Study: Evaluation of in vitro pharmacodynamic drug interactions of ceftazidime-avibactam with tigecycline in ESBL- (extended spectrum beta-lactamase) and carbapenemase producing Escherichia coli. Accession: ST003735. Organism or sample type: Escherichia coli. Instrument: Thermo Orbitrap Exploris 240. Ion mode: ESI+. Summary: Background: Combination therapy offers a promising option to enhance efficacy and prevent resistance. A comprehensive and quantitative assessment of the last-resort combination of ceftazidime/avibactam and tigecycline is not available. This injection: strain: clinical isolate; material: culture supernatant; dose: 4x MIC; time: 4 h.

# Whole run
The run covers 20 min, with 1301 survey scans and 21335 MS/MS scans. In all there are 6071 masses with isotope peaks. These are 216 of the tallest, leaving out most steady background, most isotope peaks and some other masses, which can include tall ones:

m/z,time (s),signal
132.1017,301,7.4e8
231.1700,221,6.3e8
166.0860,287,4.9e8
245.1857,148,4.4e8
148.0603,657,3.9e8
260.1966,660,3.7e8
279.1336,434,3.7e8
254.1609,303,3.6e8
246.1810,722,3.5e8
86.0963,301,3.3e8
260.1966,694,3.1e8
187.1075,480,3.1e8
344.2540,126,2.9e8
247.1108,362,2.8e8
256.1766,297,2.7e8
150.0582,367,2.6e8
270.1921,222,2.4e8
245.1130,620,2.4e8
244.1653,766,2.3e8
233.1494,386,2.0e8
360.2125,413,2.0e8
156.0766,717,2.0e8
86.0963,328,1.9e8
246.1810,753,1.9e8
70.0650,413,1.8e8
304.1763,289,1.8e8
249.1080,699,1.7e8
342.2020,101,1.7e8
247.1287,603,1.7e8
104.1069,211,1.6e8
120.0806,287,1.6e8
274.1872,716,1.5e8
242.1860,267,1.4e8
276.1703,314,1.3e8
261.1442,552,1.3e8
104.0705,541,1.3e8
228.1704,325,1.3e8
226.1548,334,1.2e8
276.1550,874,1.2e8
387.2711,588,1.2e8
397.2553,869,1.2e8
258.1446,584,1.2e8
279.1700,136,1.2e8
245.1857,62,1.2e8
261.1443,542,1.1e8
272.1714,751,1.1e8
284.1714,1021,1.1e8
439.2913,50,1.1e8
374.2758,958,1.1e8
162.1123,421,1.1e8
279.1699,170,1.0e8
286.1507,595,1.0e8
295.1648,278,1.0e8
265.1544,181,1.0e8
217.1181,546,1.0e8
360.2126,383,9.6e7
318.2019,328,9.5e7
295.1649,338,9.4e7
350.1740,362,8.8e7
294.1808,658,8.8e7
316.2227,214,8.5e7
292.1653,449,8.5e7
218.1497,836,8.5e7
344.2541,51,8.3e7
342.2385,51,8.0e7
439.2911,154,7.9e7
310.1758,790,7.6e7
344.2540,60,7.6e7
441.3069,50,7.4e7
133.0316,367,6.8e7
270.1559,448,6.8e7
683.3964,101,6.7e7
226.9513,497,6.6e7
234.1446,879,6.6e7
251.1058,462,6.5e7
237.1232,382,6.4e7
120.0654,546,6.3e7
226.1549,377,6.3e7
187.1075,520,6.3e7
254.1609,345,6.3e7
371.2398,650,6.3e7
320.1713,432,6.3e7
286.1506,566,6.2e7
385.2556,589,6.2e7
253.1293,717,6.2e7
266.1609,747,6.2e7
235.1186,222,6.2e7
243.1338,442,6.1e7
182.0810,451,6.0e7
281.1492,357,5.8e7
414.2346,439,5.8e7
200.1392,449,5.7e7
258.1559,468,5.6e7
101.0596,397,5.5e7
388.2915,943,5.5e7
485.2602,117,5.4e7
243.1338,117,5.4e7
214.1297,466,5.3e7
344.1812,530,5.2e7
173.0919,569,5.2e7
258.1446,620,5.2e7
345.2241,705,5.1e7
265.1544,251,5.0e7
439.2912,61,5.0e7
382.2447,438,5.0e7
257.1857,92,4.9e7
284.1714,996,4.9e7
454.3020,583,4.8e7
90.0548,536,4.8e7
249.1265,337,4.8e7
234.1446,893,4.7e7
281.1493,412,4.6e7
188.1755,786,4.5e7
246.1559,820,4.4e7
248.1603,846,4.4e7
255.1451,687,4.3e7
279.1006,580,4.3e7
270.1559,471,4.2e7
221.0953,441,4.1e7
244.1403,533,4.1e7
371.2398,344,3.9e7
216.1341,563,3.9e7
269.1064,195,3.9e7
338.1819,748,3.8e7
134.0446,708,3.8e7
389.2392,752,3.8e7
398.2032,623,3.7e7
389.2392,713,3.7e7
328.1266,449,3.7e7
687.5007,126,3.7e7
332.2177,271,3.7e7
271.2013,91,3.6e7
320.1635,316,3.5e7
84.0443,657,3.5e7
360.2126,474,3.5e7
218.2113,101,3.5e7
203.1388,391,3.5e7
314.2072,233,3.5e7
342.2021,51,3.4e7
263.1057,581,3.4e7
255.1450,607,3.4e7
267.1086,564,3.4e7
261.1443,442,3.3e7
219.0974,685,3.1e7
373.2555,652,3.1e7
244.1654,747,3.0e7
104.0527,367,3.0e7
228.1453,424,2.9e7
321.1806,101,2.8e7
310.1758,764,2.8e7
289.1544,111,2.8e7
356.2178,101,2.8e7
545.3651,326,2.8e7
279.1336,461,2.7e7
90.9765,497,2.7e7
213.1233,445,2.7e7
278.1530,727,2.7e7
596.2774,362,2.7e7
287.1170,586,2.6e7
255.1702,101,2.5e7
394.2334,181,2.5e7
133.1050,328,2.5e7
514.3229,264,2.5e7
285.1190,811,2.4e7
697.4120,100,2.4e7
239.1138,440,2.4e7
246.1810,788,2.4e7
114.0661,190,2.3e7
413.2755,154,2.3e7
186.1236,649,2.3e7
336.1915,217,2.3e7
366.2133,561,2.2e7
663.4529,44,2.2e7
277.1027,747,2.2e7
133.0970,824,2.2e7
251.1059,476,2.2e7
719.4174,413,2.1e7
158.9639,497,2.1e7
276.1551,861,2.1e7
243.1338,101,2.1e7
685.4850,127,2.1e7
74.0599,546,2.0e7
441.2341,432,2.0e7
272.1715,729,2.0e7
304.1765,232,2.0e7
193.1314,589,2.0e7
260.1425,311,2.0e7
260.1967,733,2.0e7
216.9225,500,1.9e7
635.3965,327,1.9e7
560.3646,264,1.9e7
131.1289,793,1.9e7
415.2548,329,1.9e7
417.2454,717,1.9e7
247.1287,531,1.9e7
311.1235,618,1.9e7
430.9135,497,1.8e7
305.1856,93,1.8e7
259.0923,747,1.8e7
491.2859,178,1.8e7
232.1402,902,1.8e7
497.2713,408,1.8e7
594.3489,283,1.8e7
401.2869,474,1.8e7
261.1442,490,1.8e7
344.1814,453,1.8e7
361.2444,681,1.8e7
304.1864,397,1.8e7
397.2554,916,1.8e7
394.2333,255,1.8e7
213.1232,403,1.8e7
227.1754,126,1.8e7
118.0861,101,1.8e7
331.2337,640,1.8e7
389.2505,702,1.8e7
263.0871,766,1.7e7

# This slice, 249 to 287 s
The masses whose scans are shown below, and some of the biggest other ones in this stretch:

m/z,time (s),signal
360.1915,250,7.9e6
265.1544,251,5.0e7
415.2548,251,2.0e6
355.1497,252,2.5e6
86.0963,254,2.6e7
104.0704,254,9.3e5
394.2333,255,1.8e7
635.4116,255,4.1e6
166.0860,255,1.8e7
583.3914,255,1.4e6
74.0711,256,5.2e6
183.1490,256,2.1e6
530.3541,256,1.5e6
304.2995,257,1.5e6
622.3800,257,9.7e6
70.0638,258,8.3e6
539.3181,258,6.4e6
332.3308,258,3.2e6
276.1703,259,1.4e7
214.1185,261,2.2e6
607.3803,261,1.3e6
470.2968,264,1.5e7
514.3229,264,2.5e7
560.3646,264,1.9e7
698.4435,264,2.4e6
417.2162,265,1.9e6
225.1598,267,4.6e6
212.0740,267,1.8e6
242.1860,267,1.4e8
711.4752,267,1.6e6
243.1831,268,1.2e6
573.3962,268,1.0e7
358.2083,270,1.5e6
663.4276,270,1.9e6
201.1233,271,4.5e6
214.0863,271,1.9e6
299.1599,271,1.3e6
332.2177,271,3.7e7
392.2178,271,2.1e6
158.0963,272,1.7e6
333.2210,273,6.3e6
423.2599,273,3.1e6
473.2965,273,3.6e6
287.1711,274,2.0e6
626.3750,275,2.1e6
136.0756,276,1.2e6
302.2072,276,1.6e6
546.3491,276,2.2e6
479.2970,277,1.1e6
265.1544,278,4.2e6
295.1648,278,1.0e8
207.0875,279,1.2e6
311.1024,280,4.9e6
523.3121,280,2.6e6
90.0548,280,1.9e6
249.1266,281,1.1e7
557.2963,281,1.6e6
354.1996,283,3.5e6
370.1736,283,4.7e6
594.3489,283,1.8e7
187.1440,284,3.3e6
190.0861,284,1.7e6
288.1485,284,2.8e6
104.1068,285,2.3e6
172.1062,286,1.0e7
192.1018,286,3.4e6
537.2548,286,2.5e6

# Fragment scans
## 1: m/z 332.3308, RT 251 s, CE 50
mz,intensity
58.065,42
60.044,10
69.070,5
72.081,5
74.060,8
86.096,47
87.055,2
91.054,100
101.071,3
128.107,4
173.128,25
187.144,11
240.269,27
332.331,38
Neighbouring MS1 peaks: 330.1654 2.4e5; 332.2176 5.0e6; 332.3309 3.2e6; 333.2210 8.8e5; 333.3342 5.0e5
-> Likely formula C23H42N ([M]+, ion C23H42N+). Confidence 0.95. Class: Benzene and substituted derivatives.
Structure candidates for C23H42N [M]+, most likely first:
0.23 benzyl-dodecyl-diethylazanium, CCCCCCCCCCCC[N+](CC)(CC)Cc1ccccc1
0.07 Benzyl-dimethyl-tetradecylammonium, CCCCCCCCCCCCCC[N+](C)(C)Cc1ccccc1
0.70 not listed
Peak assignments:
58.065 C3H8N+
69.070 C5H9+
72.081 C4H10N+
86.096 C5H12N+
91.054 C7H7+
240.269 C16H34N+ loss of C7H8
332.331 C23H42N+ (precursor)

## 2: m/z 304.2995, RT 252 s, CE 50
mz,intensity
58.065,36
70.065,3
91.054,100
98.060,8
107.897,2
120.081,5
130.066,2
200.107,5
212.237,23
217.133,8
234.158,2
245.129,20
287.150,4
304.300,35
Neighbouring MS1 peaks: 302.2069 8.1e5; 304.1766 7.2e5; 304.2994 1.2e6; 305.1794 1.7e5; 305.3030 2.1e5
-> [M]+ of C21H38N: Benzododecinium, CCCCCCCCCCCC[N+](C)(C)Cc1ccccc1, or an isomer much like it. Confidence 0.98. Class: Benzene and substituted derivatives.
Peak assignments:
58.065 C3H8N+
91.054 C7H7+
120.081 C8H10N+ loss of C13H28
212.237 C14H30N+ loss of C7H8
304.300 C21H38N+ (precursor)

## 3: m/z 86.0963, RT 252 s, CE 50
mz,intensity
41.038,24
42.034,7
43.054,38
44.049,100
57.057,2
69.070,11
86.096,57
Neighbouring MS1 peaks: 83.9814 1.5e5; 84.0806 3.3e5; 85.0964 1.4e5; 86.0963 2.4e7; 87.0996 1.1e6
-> Ion formula C5H12N+; adduct and structure open. May be an in-source fragment. Confidence 1.00.
Peak assignments:
41.038 C3H5+ loss of C2H7N
42.034 C2H4N+ loss of C3H8
43.054 C3H7+ loss of C2H5N
44.049 C2H6N+ loss of C3H6
69.070 C5H9+ loss of NH3
86.096 C5H12N+ (precursor)

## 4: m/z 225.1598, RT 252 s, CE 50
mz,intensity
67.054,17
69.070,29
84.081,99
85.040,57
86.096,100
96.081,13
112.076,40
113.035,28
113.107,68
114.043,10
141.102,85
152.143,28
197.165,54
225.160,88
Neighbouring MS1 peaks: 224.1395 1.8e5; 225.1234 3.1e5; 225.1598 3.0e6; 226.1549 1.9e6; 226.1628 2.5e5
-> Best ion formula, uncertain: C12H21N2O2+. Confidence 0.80.
Peak assignments:
67.054 C5H7+ loss of C7H14N2O2
69.070 C5H9+ loss of C7H12N2O2
84.081 C5H10N+ loss of C7H11NO2
85.040 C3H5N2O+ loss of C9H16O
86.096 C5H12N+ loss of C7H9NO2
96.081 C6H10N+ loss of C6H11NO2
112.076 C6H10NO+ loss of C6H11NO
113.035 C4H5N2O2+ loss of C8H16
113.107 C6H13N2+ loss of C6H8O2
141.102 C7H13N2O+ loss of C5H8O
152.143 C10H18N+ loss of C2H3NO2
197.165 C11H21N2O+ loss of CO
225.160 C12H21N2O2+ (precursor)

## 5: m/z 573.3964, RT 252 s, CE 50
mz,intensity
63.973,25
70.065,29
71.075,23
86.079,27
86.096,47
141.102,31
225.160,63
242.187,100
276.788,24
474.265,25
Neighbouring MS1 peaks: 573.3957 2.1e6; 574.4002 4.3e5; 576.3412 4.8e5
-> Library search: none. Candidate ion formulas, none certain: C27H53N6O7+ 0.17. Fragments with one fitting formula: 141.102 C7H13N2O+, 86.096 C5H12N+, 70.065 C4H8N+. Often a marker: 86.096 (leucine or isoleucine immonium), 70.065 (proline immonium); isomers are possible.

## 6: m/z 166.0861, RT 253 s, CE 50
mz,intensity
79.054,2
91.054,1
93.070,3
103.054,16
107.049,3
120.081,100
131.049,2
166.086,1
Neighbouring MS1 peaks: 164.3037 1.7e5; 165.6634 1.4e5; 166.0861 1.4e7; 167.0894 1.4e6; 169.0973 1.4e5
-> [M+H]+, C9H11NO2, NC(Cc1ccccc1)C(=O)O, Phenylalanine [level 2]. (Organic acids and derivatives / Carboxylic acids and derivatives).
Peak assignments:
79.054 C6H7+ loss of C3H5NO2
91.054 C7H7+ loss of C2H5NO2
93.070 C7H9+ loss of C2H3NO2
103.054 C8H7+ loss of CH5NO2
107.049 C7H7O+ loss of C2H5NO
120.081 C8H10N+ loss of CH2O2
131.049 C9H7O+ loss of H2O + NH3
166.086 C9H12NO2+ (precursor)

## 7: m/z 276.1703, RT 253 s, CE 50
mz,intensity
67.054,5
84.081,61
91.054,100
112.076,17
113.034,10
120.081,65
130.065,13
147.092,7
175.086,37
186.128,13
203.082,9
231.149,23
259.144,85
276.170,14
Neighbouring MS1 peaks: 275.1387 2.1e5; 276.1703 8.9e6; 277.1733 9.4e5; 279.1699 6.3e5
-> Likely formula C15H21N3O2 ([M+H]+, ion C15H22N3O2+). Confidence 0.97. Class: Carboxylic acids and derivatives.
Structure candidates for C15H21N3O2 [M+H]+, most likely first:
0.17 3-(4-aminobutyl)-6-benzylpiperazine-2,5-dione, NCCCCC1NC(=O)C(Cc2ccccc2)NC1=O
0.05 CC(C)(N)CC1NC(=O)C(Cc2ccccc2)NC1=O (in silico)
0.78 not listed
Peak assignments:
67.054 C5H7+
84.081 C5H10N+ loss of C10H12N2O2
91.054 C7H7+ loss of C8H15N3O2
112.076 C6H10NO+ loss of C9H12N2O
113.034 C4H5N2O2+ loss of C11H17N
120.081 C8H10N+ loss of C7H12N2O2
130.065 C9H8N+ loss of C6H14N2O2
147.092 C9H11N2+ loss of C6H11NO2
175.086 C10H11N2O+ loss of C5H11NO
186.128 C13H16N+ loss of C2H6N2O2
203.082 C11H11N2O2+ loss of C4H11N
231.149 C14H19N2O+ loss of CH3NO
259.144 C15H19N2O2+ loss of NH3
276.170 C15H22N3O2+ (precursor)

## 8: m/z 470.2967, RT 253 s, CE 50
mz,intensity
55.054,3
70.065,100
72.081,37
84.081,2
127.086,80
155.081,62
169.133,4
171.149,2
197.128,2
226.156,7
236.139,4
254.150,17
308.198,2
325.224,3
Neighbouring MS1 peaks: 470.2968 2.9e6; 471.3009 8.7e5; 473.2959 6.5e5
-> Likely formula C22H39N5O6 ([M+H]+, ion C22H40N5O6+). Confidence 0.99. Class: Polypeptides.
Structure candidates for C22H39N5O6 [M+H]+, most likely first:
0.21 CC(C)C(NC(=O)C(NC(=O)C(NC(=O)C1CCCN1C(=O)CN)C(C)C)C(C)C)C(=O)O (in silico)
0.79 not listed
Peak assignments:
70.065 C4H8N+
72.081 C4H10N+
127.086 C6H11N2O+
155.081 C7H11N2O2+
169.133 C9H17N2O+
254.150 C12H20N3O3+

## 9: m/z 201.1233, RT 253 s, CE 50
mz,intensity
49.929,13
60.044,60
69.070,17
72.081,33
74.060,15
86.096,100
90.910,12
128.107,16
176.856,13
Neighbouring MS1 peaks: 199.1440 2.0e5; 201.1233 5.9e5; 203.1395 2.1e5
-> Ion formula C9H17N2O3+; adduct and structure open. Confidence 0.99.
Structure candidates, most likely first:
0.23 CC(C)CC1N=C(O)C(CO)N=C1O as [M+H]+
0.11 Serylleucine, CC(C)CC(NC(=O)C(N)CO)C(=O)O as [M+H-H2O]+
0.05 Cyclo-(Ile-Ser), CCC(C)C1NC(=O)C(CO)NC1=O as [M+H]+
0.61 not listed
Peak assignments:
60.044 C2H6NO+ loss of C7H11NO2
69.070 C5H9+ loss of C4H8N2O3
72.081 C4H10N+ loss of C5H7NO3
74.060 C3H8NO+ loss of C6H9NO2
86.096 C5H12N+ loss of C4H5NO3
128.107 C7H14NO+ loss of C2H3NO2

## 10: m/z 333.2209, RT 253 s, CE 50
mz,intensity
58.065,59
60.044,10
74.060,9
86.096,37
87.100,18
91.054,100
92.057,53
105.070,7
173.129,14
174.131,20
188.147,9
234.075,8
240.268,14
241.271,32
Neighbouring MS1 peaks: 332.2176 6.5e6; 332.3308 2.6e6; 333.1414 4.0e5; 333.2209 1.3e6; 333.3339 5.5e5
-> Likely formula C15H29N3O5 ([M+H]+, ion C15H30N3O5+). Confidence 0.93. Class: Carboxylic acids and derivatives. What was isolated is the M+1 isotope of that ion.

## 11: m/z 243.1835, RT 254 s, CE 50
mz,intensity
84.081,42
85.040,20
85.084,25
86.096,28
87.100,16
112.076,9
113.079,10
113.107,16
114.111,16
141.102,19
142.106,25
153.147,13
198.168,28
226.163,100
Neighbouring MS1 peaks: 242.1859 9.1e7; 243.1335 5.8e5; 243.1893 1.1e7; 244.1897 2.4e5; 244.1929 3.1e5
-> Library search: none. No formula scored well. Fragments with one fitting formula: 113.107 C6H13N2+, 86.096 C5H12N+, 84.081 C5H10N+. Often a marker: 86.096 (leucine or isoleucine immonium), 84.081 (lysine or pipecolate immonium); isomers are possible. The spectrum may be mixed.

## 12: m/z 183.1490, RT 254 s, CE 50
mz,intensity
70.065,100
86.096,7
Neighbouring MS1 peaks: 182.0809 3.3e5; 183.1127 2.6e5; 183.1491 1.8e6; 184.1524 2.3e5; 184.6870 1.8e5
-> Ion formula C10H19N2O+; adduct and structure open. Confidence 1.00. Class: Carboxylic acids and derivatives.
Peak assignments:
70.065 C4H8N+ loss of C6H11NO
86.096 C5H12N+ loss of C5H7NO

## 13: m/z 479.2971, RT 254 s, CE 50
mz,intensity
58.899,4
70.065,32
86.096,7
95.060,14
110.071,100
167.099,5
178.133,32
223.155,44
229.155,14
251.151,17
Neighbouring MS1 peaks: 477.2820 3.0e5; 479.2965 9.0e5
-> Ion formula C23H39N6O5+; adduct and structure open. Confidence 1.00. Class: Polypeptides.
Peak assignments:
70.065 C4H8N+
86.096 C5H12N+
95.060 C5H7N2+
110.071 C5H8N3+
178.133 C10H16N3+
229.155 C11H21N2O3+
251.151 C12H19N4O2+

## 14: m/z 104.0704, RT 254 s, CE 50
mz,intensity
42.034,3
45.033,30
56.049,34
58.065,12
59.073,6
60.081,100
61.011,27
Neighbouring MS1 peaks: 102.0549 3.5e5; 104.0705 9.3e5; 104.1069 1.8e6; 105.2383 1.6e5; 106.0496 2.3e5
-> Likely formula C4H9NO2 ([M+H]+, ion C4H10NO2+). Confidence 0.96.
Peak assignments:
45.033 C2H5O+ loss of C2H5NO
56.049 C3H6N+ loss of CH4O2
58.065 C3H8N+ loss of CH2O2
60.081 C3H10N+ loss of CO2

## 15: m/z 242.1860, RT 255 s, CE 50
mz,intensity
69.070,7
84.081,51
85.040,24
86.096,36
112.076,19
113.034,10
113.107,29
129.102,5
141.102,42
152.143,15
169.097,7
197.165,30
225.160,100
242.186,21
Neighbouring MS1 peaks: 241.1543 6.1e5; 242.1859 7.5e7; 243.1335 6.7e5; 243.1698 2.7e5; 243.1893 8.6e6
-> Ion formula C12H24N3O2+; adduct and structure open. Confidence 0.98.
Peak assignments:
69.070 C5H9+ loss of C7H15N3O2
84.081 C5H10N+ loss of C7H14N2O2
85.040 C3H5N2O+ loss of C9H19NO
86.096 C5H12N+ loss of C7H12N2O2
112.076 C6H10NO+ loss of C6H14N2O
113.034 C4H5N2O2+ loss of C8H19N
113.107 C6H13N2+ loss of C6H11NO2
129.102 C6H13N2O+ loss of C6H11NO
141.102 C7H13N2O+ loss of C5H11NO
152.143 C10H18N+ loss of C2H6N2O2
169.097 C8H13N2O2+ loss of C4H11N
197.165 C11H21N2O+ loss of CH3NO
225.160 C12H21N2O2+ loss of NH3
242.186 C12H24N3O2+ (precursor)

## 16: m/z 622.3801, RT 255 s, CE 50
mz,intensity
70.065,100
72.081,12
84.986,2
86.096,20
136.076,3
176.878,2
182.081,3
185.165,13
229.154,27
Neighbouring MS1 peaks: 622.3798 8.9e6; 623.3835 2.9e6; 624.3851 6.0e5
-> Best formula C31H51N5O8 as [M+H]+; not identified further.
Peak assignments:
70.065 C4H8N+
72.081 C4H10N+
86.096 C5H12N+
185.165 C10H21N2O+
229.154 C11H21N2O3+

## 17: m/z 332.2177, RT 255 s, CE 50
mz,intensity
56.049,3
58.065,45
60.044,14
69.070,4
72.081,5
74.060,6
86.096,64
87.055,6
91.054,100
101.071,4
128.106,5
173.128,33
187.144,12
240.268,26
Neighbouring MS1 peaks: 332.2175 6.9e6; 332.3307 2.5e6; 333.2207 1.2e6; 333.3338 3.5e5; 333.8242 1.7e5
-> Likely formula C15H29N3O5 ([M+H]+, ion C15H30N3O5+). Confidence 0.99. Class: Carboxylic acids and derivatives.
Peak assignments:
58.065 C3H8N+
60.044 C2H6NO+
69.070 C5H9+
72.081 C4H10N+
74.060 C3H8NO+
86.096 C5H12N+
87.055 C3H7N2O+
91.054 C7H7+
101.071 C4H9N2O+
128.106 C7H14NO+
173.128 C8H17N2O2+ loss of C7H13NO3
187.144 C9H19N2O2+ loss of C6H11NO3

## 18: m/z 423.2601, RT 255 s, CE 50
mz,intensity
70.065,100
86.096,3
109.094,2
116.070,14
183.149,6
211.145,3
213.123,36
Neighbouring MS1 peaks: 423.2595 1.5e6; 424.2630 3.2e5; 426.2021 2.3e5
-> Likely formula C21H34N4O5 ([M+H]+, ion C21H35N4O5+). Confidence 0.99. Class: Polypeptides.
Structure candidates for C21H34N4O5 [M+H]+, most likely first:
0.07 CC(C)CC(NC(=O)C1CCCN1)C(=O)N1CCCC1C(=O)N1CCCC1C(=O)O (in silico)
0.06 CCC(C)C(NC(=O)C1CCCN1)C(=O)N1CCCC1C(=O)N1CCCC1C(=O)O (in silico)
0.87 not listed
Peak assignments:
70.065 C4H8N+
116.070 C5H10NO2+
183.149 C10H19N2O+
213.123 C10H17N2O3+

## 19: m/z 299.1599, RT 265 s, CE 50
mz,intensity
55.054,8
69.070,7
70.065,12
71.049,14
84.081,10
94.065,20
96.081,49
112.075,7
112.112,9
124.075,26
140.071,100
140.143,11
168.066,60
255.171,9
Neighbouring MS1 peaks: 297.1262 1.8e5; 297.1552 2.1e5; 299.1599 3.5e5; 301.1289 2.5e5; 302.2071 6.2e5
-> Likely formula C14H22N2O5 ([M+H]+, ion C14H23N2O5+). Confidence 0.74.
Peak assignments:
55.054 C4H7+
69.070 C5H9+
70.065 C4H8N+
71.049 C4H7O+
84.081 C5H10N+
94.065 C6H8N+
96.081 C6H10N+
112.075 C6H10NO+ loss of C8H13NO4
112.112 C7H14N+ loss of C7H9NO5
124.075 C7H10NO+ loss of C7H13NO4
140.071 C7H10NO2+ loss of C7H13NO3
140.143 C9H18N+ loss of C5H5NO5
168.066 C8H10NO3+ loss of C6H13NO2
255.171 C13H23N2O3+ loss of CO2

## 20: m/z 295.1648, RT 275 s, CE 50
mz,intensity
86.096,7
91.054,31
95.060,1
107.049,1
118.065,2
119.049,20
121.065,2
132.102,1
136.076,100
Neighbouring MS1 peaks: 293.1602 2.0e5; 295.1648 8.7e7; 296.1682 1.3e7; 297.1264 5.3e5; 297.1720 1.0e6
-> Ion formula C15H23N2O4+; adduct and structure open. Confidence 1.00. Class: Carboxylic acids and derivatives.
Peak assignments:
86.096 C5H12N+
91.054 C7H7+
119.049 C8H7O+ loss of C7H16N2O3
136.076 C8H10NO+ loss of C7H13NO3

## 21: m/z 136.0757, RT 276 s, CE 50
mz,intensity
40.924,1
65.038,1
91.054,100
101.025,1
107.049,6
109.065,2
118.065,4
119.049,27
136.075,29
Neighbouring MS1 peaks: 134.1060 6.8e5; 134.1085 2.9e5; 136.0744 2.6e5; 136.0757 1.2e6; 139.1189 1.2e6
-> Appears at about the same time as scan 20, whose fragments include this mass, so it may be a piece broken off in the ion source. From this scan alone: Ion formula C8H10NO+; adduct and structure open. May be an in-source fragment. Confidence 1.00.
Peak assignments:
91.054 C7H7+ loss of CH3NO
107.049 C7H7O+ loss of CH3N
119.049 C8H7O+ loss of NH3
136.075 C8H10NO+ (precursor)

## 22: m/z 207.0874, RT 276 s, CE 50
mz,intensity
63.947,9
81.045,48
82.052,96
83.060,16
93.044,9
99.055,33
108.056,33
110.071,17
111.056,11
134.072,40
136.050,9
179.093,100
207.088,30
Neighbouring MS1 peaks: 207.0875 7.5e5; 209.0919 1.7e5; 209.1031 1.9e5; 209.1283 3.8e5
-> Ion formula C9H11N4O2+; adduct and structure open. Confidence 0.99.
Peak assignments:
81.045 C4H5N2+ loss of C5H6N2O2
83.060 C4H7N2+ loss of C5H4N2O2
93.044 C5H5N2+ loss of C4H6N2O2
99.055 C4H7N2O+ loss of C5H4N2O
108.056 C5H6N3+ loss of C4H5NO2
110.071 C5H8N3+ loss of C4H3NO2
111.056 C5H7N2O+ loss of C4H4N2O
134.072 C7H8N3+ loss of C2H3NO2
136.050 C6H6N3O+ loss of C3H5NO
179.093 C8H11N4O+ loss of CO
207.088 C9H11N4O2+ (precursor)

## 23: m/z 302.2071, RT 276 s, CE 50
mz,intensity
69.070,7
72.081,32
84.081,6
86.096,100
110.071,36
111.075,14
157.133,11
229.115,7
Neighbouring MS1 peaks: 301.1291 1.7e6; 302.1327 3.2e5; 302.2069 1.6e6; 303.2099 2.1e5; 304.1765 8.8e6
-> Likely formula C14H27N3O4 ([M+H]+, ion C14H28N3O4+). Confidence 0.99.
Peak assignments:
69.070 C5H9+
72.081 C4H10N+
84.081 C5H10N+
86.096 C5H12N+
110.071 C5H8N3+ loss of C9H20O4
157.133 C8H17N2O+ loss of C6H11NO3

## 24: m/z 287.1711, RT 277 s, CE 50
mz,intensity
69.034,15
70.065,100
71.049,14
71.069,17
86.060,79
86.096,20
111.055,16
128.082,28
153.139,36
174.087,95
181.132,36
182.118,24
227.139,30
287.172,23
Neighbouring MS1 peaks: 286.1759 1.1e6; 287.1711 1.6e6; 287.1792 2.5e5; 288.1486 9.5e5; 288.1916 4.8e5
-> Likely formula C12H22N4O4 ([M+H]+, ion C12H23N4O4+). Confidence 0.99. Class: Carboxylic acids and derivatives.
Peak assignments:
69.034 C4H5O+
70.065 C4H8N+
71.049 C4H7O+
86.060 C4H8NO+
86.096 C5H12N+
111.055 C5H7N2O+ loss of C7H16N2O3
128.082 C5H10N3O+ loss of C7H13NO3
153.139 C9H17N2+ loss of C3H6N2O4
174.087 C6H12N3O3+ loss of C6H11NO
181.132 C10H17N2O+ loss of C2H6N2O3
182.118 C10H16NO2+ loss of C2H7N3O2
227.139 C11H19N2O3+ loss of CH4N2O
287.172 C12H23N4O4+ (precursor)

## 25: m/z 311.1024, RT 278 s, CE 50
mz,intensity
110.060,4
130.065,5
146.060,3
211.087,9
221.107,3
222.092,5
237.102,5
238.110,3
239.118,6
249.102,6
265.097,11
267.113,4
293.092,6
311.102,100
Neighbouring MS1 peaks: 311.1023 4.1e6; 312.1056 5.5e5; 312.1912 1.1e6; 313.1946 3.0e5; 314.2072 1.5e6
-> Likely formula C17H14N2O4 ([M+H]+, ion C17H15N2O4+). Confidence 0.86.
Peak assignments:
110.060 C6H8NO+
130.065 C9H8N+ loss of C8H7NO4
146.060 C9H8NO+ loss of C8H7NO3
211.087 C13H11N2O+ loss of C4H4O3
221.107 C15H13N2+ loss of C2H2O4
222.092 C15H12NO+ loss of C2H3NO3
237.102 C15H13N2O+ loss of C2H2O3
238.110 C15H14N2O+•
239.118 C15H15N2O+ loss of C2O3
249.102 C16H13N2O+ loss of CH2O3
265.097 C16H13N2O2+ loss of CH2O2
267.113 C16H15N2O2+ loss of CO2
293.092 C17H13N2O3+ loss of H2O
311.102 C17H15N2O4+ (precursor)

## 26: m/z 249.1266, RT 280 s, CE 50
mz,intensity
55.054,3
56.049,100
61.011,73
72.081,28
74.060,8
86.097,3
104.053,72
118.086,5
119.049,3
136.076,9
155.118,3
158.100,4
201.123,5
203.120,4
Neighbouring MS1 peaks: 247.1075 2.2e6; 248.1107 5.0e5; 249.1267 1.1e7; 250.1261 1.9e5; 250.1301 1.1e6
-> C10H20N2O3S, [M+H]+: met-val or an isomer (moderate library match). CSCCC(N)C(=O)NC(C(=O)O)C(C)C. Belongs to Organic acids and derivatives / Carboxylic acids and derivatives.
Peak assignments:
55.054 C4H7+ loss of C6H14N2O3S
56.049 C3H6N+ loss of C7H15NO3S
61.011 C2H5S+ loss of C8H16N2O3
72.081 C4H10N+ loss of C6H11NO3S
74.060 C3H8NO+ loss of C7H13NO2S
86.097 C5H12N+ loss of C5H9NO3S
104.053 C4H10NS+ loss of C6H11NO3
118.086 C5H12NO2+ loss of C5H9NOS
136.076 C8H10NO+
155.118 C8H15N2O+ loss of C2H6O2S
158.100 C8H16NS+ loss of C2H5NO3
201.123 C9H17N2O3+ loss of CH4S

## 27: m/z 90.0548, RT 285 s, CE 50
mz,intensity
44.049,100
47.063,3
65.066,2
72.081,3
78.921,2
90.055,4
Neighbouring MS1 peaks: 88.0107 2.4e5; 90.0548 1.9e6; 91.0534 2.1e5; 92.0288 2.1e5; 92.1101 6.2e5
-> Ion formula C3H8NO2+; adduct and structure open. Confidence 1.00. Class: Carboxylic acids and derivatives. May be an in-source fragment.
Peak assignments:
44.049 C2H6N+ loss of CH2O2
90.055 C3H8NO2+ (precursor)

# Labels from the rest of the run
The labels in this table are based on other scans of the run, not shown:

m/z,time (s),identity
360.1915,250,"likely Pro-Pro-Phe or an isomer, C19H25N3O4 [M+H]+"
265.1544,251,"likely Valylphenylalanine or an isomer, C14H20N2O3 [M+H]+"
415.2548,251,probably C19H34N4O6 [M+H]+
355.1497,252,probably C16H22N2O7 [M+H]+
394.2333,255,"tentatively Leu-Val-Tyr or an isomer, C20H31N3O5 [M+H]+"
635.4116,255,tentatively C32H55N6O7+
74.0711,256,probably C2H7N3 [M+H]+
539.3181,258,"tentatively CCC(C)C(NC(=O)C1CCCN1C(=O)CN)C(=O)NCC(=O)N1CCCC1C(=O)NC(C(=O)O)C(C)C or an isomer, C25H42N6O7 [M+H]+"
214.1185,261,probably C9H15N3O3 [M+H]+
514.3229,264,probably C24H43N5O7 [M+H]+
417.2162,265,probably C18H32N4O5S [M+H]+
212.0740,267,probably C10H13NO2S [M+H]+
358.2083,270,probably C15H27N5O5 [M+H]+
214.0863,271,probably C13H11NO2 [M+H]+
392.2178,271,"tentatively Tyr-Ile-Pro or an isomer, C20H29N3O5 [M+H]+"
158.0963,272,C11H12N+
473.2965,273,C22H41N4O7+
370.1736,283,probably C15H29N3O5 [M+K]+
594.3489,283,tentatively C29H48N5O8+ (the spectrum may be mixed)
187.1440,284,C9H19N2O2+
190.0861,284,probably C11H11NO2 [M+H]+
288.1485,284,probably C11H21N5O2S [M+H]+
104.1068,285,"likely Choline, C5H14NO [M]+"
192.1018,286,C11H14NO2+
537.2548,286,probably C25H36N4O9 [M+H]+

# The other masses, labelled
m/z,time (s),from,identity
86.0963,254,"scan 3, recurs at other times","C5H12N+ (perhaps background, or a peak's tail)"
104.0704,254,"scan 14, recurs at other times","probably C4H9NO2 [M+H]+ (perhaps background, or a peak's tail)"
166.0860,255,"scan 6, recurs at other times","putatively Phenylalanine, C9H11NO2 [M+H]+ (perhaps background, or a peak's tail)"
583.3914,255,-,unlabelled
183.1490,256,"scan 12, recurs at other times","C10H19N2O+ (perhaps background, or a peak's tail)"
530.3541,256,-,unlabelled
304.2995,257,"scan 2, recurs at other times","Benzododecinium or an isomer, C21H38N [M]+, usually a lab contaminant (perhaps background, or a peak's tail)"
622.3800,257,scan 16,probably C31H51N5O8 [M+H]+
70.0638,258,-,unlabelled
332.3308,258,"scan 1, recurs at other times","probably C23H42N [M]+ (perhaps background, or a peak's tail)"
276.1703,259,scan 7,probably C15H21N3O2 [M+H]+
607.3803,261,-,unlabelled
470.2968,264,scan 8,probably C22H39N5O6 [M+H]+
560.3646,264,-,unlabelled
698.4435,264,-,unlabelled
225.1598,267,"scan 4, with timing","C12H21N2O2+, probably an in-source fragment of the molecule that gives 242.1860 (C12H24N3O2+)"
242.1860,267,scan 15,C12H24N3O2+
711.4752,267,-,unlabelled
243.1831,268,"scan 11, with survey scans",probably an isotope peak of 242.1860
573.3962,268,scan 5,unlabelled
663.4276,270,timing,probably [2M+H]+ of the molecule that gives 332.2177 (C15H29N3O5)
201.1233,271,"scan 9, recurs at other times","C9H17N2O3+ (perhaps background, or a peak's tail)"
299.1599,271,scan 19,probably C14H22N2O5 [M+H]+
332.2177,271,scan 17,probably C15H29N3O5 [M+H]+
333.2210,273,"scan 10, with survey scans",probably an isotope peak of 332.2177
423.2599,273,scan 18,probably C21H34N4O5 [M+H]+
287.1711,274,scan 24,probably C12H22N4O4 [M+H]+
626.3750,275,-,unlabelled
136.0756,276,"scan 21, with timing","C8H10NO+, probably an in-source fragment of the molecule that gives 295.1648 (C15H23N2O4+)"
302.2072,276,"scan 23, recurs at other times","probably C14H27N3O4 [M+H]+ (perhaps background, or a peak's tail)"
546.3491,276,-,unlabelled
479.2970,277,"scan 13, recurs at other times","C23H39N6O5+ (perhaps background, or a peak's tail)"
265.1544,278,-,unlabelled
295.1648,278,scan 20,C15H23N2O4+
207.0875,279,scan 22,C9H11N4O2+
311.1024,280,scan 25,probably C17H14N2O4 [M+H]+
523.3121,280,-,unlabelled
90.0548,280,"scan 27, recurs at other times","C3H8NO2+ (perhaps background, or a peak's tail)"
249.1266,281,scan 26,"tentatively met-val or an isomer, C10H20N2O3S [M+H]+"
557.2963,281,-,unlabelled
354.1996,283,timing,probably [M+Na]+ of the molecule that gives 370.1736 (C15H29N3O5)
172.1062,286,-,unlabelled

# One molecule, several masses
- At 271 s, 2 masses probably come from one molecule, C15H29N3O5: 332.2177 [M+H]+ and 663.4276 [2M+H]+.
- At 283 s, 2 masses probably come from one molecule, C15H29N3O5: 370.1736 [M+K]+ and 354.1996 [M+Na]+.